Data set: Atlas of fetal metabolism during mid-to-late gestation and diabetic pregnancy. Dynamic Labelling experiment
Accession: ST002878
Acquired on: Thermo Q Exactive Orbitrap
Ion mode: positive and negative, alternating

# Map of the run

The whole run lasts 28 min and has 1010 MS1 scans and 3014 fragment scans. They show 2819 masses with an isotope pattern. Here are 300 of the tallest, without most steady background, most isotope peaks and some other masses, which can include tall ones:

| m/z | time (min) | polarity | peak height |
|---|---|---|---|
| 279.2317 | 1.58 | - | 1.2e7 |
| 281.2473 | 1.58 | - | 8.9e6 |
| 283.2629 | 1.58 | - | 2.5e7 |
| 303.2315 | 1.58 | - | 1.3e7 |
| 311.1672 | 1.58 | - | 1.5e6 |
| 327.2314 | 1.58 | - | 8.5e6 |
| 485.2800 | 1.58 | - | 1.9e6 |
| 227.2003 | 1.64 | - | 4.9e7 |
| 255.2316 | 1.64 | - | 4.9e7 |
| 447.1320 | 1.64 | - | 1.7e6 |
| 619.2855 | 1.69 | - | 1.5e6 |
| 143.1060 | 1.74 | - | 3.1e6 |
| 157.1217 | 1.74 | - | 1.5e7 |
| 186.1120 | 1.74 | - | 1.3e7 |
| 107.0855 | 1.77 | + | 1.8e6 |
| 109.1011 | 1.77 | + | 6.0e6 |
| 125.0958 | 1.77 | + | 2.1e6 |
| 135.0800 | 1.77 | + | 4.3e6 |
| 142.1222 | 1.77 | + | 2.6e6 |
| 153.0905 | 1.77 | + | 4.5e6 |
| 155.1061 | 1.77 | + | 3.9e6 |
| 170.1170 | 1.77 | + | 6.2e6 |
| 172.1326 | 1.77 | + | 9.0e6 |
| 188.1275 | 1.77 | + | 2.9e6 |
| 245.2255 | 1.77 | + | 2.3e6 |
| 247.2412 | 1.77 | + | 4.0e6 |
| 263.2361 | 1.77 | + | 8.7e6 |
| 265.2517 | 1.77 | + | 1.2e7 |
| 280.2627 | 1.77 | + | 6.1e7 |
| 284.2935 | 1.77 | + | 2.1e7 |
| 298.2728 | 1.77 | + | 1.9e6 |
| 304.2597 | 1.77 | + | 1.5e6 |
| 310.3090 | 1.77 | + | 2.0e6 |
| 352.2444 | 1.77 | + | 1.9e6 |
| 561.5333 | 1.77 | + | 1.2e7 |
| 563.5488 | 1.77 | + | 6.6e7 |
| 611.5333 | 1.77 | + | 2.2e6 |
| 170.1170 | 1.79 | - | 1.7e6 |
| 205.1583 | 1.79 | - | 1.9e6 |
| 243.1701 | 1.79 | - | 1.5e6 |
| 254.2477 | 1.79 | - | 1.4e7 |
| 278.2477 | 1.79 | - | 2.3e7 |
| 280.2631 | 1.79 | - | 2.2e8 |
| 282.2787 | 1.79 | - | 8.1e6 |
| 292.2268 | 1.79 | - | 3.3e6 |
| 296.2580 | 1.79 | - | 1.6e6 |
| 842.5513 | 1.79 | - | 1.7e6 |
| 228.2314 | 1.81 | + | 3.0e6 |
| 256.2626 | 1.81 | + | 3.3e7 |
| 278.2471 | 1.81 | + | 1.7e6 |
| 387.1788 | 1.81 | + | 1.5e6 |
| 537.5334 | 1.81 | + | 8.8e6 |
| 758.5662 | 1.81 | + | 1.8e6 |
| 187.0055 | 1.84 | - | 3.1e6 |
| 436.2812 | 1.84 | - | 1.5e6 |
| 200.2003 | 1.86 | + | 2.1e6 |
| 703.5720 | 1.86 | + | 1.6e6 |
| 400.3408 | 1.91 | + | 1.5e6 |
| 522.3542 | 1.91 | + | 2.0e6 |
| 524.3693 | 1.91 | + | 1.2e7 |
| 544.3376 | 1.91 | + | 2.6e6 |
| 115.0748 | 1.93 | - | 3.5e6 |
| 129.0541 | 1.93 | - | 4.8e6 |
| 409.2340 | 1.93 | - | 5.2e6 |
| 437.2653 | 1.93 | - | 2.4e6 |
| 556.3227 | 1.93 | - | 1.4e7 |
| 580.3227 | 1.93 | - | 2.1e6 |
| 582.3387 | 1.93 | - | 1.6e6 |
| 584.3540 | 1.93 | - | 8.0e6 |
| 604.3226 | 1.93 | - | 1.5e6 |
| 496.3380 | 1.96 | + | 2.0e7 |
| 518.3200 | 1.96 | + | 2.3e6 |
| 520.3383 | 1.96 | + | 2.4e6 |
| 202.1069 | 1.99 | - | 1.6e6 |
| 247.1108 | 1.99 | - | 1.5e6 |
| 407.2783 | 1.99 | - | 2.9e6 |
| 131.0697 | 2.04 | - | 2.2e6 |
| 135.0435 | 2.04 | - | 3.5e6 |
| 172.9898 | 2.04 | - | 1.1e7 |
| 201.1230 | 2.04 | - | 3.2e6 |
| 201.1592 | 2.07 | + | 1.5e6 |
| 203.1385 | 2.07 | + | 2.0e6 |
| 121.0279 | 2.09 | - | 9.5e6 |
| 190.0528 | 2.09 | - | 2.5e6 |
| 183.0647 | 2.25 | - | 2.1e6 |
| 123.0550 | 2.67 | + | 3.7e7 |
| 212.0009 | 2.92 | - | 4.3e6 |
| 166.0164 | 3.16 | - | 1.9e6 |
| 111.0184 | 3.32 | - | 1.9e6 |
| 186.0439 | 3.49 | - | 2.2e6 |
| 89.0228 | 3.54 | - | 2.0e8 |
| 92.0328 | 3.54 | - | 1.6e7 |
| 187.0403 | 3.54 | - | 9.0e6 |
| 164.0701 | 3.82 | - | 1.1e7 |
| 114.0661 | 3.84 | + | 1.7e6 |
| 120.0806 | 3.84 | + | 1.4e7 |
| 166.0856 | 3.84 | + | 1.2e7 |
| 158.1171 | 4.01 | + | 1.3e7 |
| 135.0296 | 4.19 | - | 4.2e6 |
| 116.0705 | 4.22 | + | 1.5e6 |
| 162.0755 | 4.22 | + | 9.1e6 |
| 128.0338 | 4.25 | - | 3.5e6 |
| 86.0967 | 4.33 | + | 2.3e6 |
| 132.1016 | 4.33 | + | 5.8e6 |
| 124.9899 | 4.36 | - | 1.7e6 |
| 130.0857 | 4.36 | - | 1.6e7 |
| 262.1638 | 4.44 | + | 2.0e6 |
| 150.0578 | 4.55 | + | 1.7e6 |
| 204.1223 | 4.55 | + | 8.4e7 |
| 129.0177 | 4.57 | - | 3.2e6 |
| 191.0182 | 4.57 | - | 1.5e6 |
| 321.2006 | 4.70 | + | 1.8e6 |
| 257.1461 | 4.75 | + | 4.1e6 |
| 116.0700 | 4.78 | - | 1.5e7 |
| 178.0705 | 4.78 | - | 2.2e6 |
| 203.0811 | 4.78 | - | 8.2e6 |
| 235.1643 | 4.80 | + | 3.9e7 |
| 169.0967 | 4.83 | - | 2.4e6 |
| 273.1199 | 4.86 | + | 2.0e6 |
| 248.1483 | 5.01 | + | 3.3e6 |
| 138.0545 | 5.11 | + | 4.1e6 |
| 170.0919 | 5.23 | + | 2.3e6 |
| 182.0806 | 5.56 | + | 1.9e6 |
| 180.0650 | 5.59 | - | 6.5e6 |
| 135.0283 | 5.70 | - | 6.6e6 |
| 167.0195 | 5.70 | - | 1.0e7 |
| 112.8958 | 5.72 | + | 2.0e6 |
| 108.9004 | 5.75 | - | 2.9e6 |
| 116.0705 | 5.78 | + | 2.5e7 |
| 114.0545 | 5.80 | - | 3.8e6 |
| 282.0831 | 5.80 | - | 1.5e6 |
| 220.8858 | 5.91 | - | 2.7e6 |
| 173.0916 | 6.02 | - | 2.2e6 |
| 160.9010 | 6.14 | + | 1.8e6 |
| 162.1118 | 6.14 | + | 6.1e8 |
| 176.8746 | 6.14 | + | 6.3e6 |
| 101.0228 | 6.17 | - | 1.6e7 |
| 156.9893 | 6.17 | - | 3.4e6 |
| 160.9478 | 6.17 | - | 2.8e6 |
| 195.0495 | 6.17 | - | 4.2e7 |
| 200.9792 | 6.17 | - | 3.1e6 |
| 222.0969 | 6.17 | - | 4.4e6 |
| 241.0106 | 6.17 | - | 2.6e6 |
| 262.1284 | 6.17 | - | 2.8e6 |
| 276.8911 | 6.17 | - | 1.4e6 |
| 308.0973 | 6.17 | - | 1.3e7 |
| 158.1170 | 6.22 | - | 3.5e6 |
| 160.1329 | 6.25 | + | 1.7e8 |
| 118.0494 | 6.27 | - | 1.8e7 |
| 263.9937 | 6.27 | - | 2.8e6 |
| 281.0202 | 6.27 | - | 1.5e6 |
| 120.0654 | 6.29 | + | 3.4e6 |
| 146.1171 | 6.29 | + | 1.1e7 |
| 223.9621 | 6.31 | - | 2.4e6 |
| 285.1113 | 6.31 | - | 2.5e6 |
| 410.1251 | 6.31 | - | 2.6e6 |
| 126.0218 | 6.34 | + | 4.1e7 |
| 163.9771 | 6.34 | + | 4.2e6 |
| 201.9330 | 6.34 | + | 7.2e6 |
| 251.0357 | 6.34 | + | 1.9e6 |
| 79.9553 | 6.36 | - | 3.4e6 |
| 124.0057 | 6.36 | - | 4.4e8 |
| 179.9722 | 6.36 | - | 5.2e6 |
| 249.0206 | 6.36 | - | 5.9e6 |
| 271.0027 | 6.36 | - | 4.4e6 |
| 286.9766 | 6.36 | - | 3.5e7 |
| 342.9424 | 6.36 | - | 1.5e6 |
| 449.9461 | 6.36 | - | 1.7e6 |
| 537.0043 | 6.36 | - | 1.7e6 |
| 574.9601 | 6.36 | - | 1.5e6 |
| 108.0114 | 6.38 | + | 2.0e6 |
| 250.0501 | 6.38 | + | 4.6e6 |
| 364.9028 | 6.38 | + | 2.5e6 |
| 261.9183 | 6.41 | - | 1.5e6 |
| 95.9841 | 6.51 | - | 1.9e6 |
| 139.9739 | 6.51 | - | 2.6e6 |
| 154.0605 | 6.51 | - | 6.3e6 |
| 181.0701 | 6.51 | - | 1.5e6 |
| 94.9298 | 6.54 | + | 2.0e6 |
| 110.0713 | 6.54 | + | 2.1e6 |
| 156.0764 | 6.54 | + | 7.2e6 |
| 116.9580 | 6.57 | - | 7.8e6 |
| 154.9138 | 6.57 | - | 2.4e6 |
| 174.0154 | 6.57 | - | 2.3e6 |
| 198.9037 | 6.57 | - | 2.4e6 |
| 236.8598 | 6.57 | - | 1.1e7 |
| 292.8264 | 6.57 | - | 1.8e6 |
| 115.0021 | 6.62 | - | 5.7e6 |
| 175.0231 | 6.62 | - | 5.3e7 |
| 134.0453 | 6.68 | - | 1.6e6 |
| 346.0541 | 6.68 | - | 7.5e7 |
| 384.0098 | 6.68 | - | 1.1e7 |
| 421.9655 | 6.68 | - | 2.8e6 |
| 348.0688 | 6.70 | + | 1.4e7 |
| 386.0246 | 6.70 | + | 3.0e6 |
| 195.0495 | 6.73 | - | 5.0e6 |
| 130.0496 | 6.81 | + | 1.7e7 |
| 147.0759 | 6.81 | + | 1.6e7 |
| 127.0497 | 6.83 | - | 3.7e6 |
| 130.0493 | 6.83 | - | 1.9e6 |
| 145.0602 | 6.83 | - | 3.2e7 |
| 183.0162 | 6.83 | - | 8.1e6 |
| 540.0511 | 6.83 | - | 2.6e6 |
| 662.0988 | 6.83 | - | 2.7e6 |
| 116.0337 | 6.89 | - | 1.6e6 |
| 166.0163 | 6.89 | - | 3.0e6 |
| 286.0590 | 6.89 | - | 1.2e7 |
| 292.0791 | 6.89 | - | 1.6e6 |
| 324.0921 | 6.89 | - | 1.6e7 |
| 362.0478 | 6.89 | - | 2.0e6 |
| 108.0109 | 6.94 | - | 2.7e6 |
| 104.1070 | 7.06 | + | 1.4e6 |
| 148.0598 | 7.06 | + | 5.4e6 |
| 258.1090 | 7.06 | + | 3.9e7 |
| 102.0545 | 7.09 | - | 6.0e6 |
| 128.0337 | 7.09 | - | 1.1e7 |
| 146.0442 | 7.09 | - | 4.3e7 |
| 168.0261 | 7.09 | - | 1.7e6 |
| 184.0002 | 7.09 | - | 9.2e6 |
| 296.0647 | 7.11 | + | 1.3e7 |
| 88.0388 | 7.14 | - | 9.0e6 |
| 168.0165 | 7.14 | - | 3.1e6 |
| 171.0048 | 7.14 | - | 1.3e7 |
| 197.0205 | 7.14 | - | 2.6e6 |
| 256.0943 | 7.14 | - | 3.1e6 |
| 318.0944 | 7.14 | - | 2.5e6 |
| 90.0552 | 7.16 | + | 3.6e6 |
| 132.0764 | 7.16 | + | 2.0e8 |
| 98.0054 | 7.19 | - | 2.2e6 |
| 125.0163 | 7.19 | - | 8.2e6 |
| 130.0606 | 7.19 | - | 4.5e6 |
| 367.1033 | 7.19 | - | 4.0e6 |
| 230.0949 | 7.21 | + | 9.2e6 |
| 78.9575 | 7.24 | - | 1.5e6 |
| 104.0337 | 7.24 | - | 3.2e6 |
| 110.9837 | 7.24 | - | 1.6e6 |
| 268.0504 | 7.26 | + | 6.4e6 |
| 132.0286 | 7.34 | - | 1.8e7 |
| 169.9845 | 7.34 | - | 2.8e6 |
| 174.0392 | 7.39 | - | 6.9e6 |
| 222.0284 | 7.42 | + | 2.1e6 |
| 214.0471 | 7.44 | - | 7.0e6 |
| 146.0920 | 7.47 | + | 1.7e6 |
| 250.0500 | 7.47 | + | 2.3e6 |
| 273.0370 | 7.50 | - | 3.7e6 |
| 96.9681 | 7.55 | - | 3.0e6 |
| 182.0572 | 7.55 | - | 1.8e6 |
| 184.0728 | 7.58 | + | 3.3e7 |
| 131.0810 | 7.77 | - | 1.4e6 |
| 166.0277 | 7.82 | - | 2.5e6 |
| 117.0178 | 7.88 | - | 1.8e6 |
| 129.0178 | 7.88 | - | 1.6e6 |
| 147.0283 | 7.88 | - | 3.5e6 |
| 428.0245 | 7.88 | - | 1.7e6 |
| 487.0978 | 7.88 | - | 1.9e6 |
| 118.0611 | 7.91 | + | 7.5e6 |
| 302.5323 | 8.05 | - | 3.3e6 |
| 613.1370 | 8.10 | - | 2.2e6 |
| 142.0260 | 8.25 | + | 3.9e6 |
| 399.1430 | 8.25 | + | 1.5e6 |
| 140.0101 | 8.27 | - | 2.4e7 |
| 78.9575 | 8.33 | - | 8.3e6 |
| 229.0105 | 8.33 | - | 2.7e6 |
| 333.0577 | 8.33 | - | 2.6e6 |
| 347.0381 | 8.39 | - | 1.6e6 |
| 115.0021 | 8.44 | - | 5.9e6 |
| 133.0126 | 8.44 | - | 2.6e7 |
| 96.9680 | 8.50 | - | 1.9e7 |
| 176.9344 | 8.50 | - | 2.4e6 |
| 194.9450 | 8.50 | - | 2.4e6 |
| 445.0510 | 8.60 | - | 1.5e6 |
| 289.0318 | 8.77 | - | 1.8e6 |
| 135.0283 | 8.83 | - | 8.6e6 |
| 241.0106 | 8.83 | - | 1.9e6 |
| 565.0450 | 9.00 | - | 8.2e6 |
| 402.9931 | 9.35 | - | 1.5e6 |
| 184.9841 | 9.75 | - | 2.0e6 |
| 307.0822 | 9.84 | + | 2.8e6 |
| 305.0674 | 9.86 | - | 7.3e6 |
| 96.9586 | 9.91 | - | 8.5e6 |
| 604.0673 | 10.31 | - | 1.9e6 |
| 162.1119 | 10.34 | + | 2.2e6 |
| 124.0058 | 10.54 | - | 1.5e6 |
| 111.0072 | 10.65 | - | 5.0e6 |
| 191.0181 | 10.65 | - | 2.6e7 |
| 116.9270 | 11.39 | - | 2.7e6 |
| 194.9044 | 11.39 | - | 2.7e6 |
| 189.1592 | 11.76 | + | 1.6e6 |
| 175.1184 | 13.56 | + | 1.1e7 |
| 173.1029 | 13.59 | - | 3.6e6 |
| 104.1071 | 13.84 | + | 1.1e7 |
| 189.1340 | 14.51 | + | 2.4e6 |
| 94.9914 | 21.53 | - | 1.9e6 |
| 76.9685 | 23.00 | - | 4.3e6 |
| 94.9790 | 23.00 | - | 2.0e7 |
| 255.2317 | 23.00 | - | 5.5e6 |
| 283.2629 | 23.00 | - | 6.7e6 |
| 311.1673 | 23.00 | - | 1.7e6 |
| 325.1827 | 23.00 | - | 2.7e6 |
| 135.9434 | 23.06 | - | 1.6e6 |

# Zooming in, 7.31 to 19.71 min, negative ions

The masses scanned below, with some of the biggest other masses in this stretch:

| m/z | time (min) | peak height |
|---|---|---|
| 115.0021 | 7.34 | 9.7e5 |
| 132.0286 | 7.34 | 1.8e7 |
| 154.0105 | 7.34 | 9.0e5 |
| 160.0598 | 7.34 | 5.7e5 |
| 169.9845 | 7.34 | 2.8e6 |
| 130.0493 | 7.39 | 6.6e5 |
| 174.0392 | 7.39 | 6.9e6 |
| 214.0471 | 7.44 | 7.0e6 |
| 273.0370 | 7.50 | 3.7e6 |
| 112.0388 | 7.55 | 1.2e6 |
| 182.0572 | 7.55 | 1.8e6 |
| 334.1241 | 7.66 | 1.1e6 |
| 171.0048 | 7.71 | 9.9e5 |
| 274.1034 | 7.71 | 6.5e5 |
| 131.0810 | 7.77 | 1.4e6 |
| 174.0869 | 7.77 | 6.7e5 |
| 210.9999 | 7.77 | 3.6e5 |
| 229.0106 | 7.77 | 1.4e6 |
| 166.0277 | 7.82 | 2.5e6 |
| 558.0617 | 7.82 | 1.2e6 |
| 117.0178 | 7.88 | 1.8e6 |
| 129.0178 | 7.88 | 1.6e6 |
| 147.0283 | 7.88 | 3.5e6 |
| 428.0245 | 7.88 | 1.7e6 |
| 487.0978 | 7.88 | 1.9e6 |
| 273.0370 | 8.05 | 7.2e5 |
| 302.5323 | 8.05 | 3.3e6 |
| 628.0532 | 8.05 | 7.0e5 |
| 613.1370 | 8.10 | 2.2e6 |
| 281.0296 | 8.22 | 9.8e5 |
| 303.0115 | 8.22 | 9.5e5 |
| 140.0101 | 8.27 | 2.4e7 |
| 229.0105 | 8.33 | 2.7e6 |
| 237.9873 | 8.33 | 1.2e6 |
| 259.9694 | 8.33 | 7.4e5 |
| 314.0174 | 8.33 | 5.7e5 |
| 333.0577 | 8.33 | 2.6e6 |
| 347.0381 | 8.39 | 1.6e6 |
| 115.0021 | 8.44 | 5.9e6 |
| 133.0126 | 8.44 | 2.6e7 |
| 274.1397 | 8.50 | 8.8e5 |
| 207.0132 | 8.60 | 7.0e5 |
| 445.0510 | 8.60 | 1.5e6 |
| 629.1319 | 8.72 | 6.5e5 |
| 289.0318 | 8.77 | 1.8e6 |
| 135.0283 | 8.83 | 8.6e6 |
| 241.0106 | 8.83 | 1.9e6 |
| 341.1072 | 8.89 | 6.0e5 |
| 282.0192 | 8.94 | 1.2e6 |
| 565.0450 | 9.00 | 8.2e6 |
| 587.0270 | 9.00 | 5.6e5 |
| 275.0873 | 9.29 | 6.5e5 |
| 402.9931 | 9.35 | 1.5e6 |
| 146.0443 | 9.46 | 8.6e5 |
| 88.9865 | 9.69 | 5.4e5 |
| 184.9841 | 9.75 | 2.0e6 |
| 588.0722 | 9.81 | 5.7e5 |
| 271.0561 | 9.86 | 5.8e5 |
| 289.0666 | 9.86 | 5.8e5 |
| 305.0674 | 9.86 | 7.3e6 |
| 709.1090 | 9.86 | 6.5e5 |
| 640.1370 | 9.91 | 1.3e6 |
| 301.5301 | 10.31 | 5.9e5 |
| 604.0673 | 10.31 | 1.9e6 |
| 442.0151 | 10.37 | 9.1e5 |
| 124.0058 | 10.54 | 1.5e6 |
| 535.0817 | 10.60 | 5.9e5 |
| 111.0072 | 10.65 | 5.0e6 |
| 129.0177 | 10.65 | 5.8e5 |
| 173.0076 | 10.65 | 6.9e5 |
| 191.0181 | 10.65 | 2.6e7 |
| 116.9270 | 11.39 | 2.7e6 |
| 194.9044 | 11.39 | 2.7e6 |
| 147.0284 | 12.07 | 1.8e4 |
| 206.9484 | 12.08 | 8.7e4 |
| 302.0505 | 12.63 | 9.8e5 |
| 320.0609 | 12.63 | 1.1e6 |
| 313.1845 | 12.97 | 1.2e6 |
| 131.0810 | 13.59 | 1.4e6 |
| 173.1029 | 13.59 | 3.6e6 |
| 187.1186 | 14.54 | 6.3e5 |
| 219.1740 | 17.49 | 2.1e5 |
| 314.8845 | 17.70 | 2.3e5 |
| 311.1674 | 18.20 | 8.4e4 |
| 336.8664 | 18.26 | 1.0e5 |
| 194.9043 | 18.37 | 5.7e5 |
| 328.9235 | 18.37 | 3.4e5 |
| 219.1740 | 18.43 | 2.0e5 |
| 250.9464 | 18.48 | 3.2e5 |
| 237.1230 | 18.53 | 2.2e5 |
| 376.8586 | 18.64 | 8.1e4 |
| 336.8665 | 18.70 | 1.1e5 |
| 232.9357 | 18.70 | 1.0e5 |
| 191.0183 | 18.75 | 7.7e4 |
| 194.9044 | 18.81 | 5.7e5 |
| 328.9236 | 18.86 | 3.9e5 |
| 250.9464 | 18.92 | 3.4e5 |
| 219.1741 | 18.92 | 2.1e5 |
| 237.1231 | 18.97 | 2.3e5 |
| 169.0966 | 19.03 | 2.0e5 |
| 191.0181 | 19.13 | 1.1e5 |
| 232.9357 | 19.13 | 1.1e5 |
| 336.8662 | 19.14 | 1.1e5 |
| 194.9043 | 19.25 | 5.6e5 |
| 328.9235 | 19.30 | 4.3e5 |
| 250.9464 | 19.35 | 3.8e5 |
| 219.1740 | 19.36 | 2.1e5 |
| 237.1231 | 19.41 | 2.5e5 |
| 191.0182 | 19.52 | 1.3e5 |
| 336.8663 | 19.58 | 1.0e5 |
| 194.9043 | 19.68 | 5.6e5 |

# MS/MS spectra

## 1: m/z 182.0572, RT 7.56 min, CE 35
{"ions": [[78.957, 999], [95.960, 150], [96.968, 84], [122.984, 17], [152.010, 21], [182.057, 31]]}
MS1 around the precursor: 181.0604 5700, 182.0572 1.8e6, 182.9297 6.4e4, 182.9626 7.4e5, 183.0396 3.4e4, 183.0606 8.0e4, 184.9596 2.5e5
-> Reads as inorganic or metal-containing ion.

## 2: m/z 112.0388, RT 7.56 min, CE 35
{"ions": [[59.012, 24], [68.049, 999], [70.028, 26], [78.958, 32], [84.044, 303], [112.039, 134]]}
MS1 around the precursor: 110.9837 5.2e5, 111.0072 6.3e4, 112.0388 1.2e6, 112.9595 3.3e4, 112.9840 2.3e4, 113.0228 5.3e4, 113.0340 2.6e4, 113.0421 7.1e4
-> Neutral losses: CO to 84.044, CO2 to 68.049. Formula: undetermined. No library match.

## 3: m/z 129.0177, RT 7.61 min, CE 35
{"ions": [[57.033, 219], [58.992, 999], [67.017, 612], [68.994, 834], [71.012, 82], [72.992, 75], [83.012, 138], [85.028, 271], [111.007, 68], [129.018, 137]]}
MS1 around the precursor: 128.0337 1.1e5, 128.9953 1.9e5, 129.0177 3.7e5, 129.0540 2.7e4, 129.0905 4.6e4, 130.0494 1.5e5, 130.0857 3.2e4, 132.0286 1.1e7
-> Neutral losses: CO2 to 85.028, CH2O2 to 83.012. Formula: undetermined. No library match.

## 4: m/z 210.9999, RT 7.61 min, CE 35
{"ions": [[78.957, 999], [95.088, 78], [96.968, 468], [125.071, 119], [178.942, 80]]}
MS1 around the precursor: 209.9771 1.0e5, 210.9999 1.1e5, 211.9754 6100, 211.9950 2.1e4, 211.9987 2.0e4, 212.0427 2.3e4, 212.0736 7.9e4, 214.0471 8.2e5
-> Reads as inorganic or metal-containing ion.

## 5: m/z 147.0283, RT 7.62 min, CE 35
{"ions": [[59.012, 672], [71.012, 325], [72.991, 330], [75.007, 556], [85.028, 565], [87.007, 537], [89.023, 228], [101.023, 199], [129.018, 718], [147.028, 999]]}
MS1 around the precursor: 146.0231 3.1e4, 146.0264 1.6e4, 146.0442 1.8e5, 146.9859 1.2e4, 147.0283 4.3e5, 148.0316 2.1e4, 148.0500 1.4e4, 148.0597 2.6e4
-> Neutral losses: H2O to 129.018, CH2O2 to 101.023, C2H4O2 to 87.007. Formula: undetermined. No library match.

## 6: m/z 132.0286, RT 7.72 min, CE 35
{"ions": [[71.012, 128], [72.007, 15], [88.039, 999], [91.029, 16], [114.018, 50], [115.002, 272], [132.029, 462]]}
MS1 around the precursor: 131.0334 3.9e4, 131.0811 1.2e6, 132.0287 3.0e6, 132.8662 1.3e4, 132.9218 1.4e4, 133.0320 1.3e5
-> Neutral losses: NH3 to 115.002, CO2 to 88.039. Formula: undetermined. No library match.

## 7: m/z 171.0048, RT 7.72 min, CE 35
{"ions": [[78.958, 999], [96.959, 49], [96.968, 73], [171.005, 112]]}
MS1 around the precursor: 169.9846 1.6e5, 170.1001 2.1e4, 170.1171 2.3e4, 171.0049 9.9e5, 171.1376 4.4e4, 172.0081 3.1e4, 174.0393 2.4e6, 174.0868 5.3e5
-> Tentatively Glycerol 3-phosphate, O=P(O)(O)OCC(O)CO (C3H9O6P, [M-H]-). Some main peaks are unassigned, so the spectrum may be mixed.

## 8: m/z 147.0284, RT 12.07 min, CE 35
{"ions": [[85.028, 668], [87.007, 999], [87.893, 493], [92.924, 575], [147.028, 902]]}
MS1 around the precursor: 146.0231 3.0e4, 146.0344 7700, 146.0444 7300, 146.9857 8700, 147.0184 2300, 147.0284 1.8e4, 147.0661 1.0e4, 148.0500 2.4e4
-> Best ion formula, uncertain: C5H7O5-. This scan alone may not settle the call. The spectrum may be mixed.

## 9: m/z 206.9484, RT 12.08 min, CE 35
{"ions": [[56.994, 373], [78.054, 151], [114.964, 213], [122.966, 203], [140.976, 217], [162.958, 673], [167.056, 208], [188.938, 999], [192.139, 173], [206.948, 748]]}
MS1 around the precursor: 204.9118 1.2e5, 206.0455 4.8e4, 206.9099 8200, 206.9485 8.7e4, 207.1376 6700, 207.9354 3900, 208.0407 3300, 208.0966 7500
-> Reads as inorganic or metal-containing ion.

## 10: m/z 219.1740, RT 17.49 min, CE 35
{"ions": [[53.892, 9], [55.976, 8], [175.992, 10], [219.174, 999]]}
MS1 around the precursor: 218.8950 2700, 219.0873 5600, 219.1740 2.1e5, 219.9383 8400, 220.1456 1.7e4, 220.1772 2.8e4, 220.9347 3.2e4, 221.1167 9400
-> Best ion formula, uncertain: C15H23O-.

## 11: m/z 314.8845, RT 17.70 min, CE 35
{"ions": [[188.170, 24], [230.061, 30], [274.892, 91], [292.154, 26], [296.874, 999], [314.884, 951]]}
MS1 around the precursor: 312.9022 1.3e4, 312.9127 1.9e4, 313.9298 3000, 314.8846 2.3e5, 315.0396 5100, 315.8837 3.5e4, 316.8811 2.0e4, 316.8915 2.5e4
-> Reads as inorganic or metal-containing ion.

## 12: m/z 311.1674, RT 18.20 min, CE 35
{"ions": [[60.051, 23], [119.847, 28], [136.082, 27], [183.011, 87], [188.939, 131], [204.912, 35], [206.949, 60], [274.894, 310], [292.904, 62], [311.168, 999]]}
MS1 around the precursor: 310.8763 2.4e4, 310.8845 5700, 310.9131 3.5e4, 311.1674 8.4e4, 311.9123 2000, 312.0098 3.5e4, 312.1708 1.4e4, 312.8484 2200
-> C17H27O3S-; most likely C17H28O3S as [M-H]-. No structure assigned.

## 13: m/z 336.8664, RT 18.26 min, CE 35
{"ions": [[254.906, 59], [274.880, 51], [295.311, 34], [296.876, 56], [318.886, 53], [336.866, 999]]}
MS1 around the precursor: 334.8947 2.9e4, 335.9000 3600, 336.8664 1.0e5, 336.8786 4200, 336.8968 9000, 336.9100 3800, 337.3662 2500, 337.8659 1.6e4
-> Reads as inorganic or metal-containing ion.

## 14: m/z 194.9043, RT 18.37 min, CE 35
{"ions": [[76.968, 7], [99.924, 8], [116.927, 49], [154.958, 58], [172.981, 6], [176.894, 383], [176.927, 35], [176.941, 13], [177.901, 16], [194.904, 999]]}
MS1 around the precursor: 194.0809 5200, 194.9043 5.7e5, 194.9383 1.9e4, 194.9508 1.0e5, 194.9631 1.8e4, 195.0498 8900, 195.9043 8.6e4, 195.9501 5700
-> Reads as inorganic or metal-containing ion.

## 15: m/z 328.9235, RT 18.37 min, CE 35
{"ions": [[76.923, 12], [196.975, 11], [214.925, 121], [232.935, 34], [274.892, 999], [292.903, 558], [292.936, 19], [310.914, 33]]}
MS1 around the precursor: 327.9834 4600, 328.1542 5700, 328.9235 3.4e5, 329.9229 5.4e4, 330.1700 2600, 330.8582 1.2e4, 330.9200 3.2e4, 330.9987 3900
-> Reads as inorganic or metal-containing ion.

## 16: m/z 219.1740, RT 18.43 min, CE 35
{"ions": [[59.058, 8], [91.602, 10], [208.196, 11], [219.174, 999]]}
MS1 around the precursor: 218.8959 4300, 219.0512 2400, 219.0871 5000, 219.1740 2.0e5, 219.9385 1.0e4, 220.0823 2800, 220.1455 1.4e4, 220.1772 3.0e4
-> Best ion formula, uncertain: C15H23O-. This scan alone may not settle the call.

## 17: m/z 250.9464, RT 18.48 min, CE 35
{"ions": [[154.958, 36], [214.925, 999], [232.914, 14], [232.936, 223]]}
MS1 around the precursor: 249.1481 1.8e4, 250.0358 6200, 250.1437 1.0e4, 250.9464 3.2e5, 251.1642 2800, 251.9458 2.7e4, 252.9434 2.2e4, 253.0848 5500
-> Reads as inorganic or metal-containing ion.

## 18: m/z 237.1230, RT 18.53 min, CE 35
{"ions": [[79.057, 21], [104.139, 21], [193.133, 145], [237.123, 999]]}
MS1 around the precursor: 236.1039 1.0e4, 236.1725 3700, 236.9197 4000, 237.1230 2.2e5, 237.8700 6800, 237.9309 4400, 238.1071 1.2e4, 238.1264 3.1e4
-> The ion is C12H17N2O3-. This scan alone may not settle the call.

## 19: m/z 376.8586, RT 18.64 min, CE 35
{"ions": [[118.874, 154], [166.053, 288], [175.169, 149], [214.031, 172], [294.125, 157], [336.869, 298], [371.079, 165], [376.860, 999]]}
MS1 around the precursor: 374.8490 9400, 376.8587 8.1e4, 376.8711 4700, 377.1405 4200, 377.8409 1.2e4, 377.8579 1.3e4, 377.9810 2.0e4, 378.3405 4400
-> Reads as inorganic or metal-containing ion. This scan alone may not settle the call.

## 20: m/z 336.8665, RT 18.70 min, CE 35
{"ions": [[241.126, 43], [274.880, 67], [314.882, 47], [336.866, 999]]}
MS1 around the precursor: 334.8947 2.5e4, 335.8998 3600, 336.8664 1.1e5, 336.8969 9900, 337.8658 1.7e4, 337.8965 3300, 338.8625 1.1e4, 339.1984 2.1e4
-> Best ion formula, uncertain: C10H7Cl6-.

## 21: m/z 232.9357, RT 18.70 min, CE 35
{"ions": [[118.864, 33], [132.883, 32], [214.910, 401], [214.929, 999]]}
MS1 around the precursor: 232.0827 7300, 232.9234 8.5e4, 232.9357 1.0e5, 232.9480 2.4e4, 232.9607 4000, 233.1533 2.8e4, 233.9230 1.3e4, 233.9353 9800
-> Reads as inorganic or metal-containing ion. The spectrum may be mixed.

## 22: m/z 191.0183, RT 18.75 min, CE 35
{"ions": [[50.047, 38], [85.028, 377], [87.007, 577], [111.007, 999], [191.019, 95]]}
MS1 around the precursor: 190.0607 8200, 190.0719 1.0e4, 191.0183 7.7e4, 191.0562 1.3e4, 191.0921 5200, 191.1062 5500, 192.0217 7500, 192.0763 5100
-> The ion is C6H7O7-. This scan alone may not settle the call. Some main peaks are unassigned, so the spectrum may be mixed.

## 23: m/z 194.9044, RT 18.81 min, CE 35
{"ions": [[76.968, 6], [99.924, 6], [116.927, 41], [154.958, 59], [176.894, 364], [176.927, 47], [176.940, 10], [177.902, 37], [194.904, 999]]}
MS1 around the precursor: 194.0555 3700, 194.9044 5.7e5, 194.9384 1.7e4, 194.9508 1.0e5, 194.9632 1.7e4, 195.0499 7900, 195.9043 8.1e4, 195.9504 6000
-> Reads as inorganic or metal-containing ion.

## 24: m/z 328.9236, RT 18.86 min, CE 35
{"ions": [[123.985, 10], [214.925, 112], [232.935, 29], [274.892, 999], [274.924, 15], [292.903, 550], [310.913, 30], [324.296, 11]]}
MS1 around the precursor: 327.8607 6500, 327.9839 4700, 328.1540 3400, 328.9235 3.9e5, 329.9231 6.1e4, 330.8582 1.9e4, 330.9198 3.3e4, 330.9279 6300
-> Reads as inorganic or metal-containing ion.

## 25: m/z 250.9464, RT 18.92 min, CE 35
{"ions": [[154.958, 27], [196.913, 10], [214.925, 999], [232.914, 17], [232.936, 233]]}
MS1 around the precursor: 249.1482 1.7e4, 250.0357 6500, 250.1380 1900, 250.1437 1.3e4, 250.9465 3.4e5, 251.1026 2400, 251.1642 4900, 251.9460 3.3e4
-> Reads as inorganic or metal-containing ion.

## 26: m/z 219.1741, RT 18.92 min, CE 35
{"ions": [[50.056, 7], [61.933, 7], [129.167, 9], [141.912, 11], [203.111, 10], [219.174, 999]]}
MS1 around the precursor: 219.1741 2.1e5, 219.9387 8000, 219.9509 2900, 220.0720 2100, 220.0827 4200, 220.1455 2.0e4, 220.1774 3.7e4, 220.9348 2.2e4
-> Best ion formula, uncertain: C15H23O-.

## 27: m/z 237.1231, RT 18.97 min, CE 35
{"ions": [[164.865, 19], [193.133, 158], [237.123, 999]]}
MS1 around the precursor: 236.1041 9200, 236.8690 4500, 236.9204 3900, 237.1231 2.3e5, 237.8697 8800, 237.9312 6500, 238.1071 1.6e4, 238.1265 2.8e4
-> Best ion formula, uncertain: C12H17N2O3-. This scan alone may not settle the call.

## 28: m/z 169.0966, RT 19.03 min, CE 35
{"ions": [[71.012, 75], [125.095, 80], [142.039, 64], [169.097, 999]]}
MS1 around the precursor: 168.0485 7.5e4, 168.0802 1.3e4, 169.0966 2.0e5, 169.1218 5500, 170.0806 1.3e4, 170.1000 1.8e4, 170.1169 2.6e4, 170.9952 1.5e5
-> The ion is C8H13N2O2-. This scan alone may not settle the call.

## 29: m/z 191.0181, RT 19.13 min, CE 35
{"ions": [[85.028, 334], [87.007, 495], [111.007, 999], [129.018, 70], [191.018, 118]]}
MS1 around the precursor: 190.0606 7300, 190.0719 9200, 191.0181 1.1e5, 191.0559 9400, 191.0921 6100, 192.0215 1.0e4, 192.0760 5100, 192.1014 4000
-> The ion is C6H7O7-. This scan alone may not settle the call. Some main peaks are unassigned, so the spectrum may be mixed.

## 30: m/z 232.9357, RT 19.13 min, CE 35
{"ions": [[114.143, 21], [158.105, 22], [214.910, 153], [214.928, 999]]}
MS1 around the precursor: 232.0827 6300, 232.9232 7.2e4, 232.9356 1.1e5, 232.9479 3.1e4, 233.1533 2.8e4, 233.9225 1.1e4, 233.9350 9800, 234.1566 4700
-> Reads as inorganic or metal-containing ion. The spectrum may be mixed.

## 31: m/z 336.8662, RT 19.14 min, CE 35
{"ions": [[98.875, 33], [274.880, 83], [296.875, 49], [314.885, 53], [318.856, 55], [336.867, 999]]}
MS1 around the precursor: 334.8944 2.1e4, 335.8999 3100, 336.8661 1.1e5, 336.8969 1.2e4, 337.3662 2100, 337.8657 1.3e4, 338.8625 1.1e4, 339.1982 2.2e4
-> Reads as inorganic or metal-containing ion.

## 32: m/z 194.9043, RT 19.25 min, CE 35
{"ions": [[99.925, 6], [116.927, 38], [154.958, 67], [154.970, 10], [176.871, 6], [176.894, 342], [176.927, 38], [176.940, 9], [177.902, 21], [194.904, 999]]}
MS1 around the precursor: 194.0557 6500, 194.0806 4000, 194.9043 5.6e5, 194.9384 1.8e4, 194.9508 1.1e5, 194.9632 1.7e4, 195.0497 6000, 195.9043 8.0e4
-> Reads as inorganic or metal-containing ion.

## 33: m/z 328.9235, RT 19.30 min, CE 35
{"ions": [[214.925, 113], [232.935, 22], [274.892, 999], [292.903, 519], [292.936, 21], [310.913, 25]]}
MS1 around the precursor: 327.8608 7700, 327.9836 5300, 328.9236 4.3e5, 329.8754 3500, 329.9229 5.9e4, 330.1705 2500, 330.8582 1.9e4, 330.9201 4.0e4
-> Reads as inorganic or metal-containing ion.

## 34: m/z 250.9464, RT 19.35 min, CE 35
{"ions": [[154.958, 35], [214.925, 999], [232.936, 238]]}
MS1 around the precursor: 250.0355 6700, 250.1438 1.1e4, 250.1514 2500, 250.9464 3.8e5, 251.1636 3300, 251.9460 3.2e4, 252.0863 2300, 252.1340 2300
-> Reads as inorganic or metal-containing ion.

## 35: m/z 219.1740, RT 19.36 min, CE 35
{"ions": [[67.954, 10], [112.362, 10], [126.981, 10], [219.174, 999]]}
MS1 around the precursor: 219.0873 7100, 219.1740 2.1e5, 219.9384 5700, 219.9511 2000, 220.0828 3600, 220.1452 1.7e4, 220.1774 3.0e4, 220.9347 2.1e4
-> Best ion formula, uncertain: C15H23O-. This scan alone may not settle the call.

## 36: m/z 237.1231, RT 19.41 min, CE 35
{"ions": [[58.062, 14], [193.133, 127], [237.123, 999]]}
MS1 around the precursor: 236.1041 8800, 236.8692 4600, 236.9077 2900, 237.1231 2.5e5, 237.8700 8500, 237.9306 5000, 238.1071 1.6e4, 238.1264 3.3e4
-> Best ion formula, uncertain: C12H17N2O3-. This scan alone may not settle the call.

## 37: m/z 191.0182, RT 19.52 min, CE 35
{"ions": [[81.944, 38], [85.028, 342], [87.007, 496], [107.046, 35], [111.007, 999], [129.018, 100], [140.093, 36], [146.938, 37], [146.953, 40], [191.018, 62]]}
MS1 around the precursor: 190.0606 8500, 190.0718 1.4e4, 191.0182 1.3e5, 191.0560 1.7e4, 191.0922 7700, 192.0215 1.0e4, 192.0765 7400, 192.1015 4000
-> The ion is C6H7O7-. This scan alone may not settle the call. Some main peaks are unassigned, so the spectrum may be mixed.

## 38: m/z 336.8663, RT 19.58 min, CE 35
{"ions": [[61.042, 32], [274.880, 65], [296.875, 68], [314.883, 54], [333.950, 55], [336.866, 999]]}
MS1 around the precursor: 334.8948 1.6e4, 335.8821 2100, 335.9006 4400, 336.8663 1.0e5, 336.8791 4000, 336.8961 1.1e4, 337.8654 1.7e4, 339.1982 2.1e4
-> Reads as inorganic or metal-containing ion.

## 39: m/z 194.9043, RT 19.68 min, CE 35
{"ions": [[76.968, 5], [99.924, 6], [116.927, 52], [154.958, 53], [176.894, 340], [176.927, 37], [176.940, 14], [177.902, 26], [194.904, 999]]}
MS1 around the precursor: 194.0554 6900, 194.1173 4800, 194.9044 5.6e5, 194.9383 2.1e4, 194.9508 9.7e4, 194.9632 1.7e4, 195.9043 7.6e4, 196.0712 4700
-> Reads as inorganic or metal-containing ion.

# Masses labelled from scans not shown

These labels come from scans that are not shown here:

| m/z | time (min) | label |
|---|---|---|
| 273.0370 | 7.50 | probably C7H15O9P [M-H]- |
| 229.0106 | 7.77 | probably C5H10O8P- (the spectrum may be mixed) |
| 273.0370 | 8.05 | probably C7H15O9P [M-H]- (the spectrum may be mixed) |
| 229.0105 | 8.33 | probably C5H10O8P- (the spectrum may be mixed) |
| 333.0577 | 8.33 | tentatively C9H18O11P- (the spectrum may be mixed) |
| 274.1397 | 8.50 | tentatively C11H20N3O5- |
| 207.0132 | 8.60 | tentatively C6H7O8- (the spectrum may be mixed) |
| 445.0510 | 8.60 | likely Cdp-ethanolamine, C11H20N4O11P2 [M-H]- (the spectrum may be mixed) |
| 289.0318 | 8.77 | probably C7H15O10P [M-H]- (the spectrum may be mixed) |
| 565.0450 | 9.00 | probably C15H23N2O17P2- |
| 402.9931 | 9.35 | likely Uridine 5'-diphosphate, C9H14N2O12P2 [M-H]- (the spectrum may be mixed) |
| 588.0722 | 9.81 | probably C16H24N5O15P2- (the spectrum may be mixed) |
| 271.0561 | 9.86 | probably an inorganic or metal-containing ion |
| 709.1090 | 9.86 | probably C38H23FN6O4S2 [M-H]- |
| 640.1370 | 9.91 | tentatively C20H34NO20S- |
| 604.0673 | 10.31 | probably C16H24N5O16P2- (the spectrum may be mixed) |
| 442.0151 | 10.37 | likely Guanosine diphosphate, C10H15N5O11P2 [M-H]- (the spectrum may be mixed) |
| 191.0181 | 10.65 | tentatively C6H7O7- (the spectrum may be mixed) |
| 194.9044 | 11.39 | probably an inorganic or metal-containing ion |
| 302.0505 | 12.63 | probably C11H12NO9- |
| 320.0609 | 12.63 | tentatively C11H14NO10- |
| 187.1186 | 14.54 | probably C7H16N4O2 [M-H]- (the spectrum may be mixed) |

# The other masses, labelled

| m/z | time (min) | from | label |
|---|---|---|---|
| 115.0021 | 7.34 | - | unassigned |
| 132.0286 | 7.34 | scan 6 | unassigned |
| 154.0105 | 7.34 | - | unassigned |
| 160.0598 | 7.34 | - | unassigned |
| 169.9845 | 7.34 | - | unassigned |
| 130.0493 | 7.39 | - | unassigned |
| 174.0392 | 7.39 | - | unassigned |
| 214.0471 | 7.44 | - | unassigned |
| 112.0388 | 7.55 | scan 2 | unassigned |
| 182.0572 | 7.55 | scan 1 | probably an inorganic or metal-containing ion |
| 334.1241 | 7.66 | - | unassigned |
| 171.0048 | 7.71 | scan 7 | tentatively Glycerol 3-phosphate, C3H9O6P [M-H]- (the spectrum may be mixed) |
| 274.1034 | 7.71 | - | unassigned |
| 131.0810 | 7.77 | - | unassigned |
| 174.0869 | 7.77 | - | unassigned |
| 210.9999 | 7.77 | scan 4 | probably an inorganic or metal-containing ion |
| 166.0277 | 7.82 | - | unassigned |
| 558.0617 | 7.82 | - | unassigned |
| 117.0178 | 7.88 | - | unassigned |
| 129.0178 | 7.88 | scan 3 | unassigned |
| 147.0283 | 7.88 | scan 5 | unassigned |
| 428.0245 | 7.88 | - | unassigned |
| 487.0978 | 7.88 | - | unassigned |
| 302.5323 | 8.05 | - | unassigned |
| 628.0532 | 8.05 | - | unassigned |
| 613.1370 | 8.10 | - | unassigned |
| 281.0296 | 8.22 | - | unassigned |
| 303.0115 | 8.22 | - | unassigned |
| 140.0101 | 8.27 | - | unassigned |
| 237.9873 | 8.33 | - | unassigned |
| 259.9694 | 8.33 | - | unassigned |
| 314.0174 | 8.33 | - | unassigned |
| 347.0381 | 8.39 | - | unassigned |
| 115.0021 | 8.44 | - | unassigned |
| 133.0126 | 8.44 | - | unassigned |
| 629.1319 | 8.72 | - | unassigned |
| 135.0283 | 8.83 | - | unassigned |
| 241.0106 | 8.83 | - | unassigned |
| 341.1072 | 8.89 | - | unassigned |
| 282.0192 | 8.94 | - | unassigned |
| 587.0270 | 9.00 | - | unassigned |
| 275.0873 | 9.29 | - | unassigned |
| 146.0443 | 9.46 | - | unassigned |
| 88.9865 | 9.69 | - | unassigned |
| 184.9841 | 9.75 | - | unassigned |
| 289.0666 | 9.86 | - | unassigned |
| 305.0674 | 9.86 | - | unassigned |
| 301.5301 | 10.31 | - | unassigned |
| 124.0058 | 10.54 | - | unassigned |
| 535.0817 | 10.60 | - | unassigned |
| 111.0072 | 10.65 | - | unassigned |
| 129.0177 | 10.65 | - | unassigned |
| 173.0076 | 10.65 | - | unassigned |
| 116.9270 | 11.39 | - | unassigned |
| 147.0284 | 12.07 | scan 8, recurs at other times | tentatively C5H7O5- (the spectrum may be mixed) (perhaps background, or a peak's tail) |
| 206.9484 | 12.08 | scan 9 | probably an inorganic or metal-containing ion |
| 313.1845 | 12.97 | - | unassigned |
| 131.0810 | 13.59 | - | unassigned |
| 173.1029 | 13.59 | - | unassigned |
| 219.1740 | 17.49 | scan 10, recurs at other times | tentatively C15H23O- (perhaps background, or a peak's tail) |
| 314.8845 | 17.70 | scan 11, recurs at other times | probably an inorganic or metal-containing ion (perhaps background, or a peak's tail) |
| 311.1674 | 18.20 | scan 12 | probably C17H28O3S [M-H]- |
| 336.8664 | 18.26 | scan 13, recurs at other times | probably an inorganic or metal-containing ion (perhaps background, or a peak's tail) |
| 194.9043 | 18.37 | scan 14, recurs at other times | probably an inorganic or metal-containing ion (perhaps background, or a peak's tail) |
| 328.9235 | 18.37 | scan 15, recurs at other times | probably an inorganic or metal-containing ion (perhaps background, or a peak's tail) |
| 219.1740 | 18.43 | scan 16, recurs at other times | tentatively C15H23O- (perhaps background, or a peak's tail) |
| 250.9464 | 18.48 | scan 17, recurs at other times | probably an inorganic or metal-containing ion (perhaps background, or a peak's tail) |
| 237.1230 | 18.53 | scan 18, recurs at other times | probably C12H17N2O3- (perhaps background, or a peak's tail) |
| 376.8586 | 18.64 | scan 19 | probably an inorganic or metal-containing ion |
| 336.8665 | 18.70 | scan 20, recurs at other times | tentatively C10H7Cl6- (perhaps background, or a peak's tail) |
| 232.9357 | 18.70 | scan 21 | probably an inorganic or metal-containing ion |
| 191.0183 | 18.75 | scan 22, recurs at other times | probably C6H7O7- (the spectrum may be mixed) (perhaps background, or a peak's tail) |
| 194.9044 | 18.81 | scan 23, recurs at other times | probably an inorganic or metal-containing ion (perhaps background, or a peak's tail) |
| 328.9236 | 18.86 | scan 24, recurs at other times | probably an inorganic or metal-containing ion (perhaps background, or a peak's tail) |
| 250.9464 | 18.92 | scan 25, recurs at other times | probably an inorganic or metal-containing ion (perhaps background, or a peak's tail) |
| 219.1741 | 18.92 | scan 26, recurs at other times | tentatively C15H23O- (perhaps background, or a peak's tail) |
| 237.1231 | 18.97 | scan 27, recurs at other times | tentatively C12H17N2O3- (perhaps background, or a peak's tail) |
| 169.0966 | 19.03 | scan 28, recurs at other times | probably C8H13N2O2- (perhaps background, or a peak's tail) |
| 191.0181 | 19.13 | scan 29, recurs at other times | probably C6H7O7- (the spectrum may be mixed) (perhaps background, or a peak's tail) |
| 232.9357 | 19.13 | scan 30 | probably an inorganic or metal-containing ion |
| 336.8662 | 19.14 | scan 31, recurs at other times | probably an inorganic or metal-containing ion (perhaps background, or a peak's tail) |
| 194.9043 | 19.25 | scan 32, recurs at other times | probably an inorganic or metal-containing ion (perhaps background, or a peak's tail) |
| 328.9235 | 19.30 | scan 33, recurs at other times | probably an inorganic or metal-containing ion (perhaps background, or a peak's tail) |
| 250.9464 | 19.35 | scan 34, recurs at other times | probably an inorganic or metal-containing ion (perhaps background, or a peak's tail) |
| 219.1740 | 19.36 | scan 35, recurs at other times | tentatively C15H23O- (perhaps background, or a peak's tail) |
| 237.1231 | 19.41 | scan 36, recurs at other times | tentatively C12H17N2O3- (perhaps background, or a peak's tail) |
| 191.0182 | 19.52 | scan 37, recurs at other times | probably C6H7O7- (the spectrum may be mixed) (perhaps background, or a peak's tail) |
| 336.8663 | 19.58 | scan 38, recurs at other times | probably an inorganic or metal-containing ion (perhaps background, or a peak's tail) |
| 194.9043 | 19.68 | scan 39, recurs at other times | probably an inorganic or metal-containing ion (perhaps background, or a peak's tail) |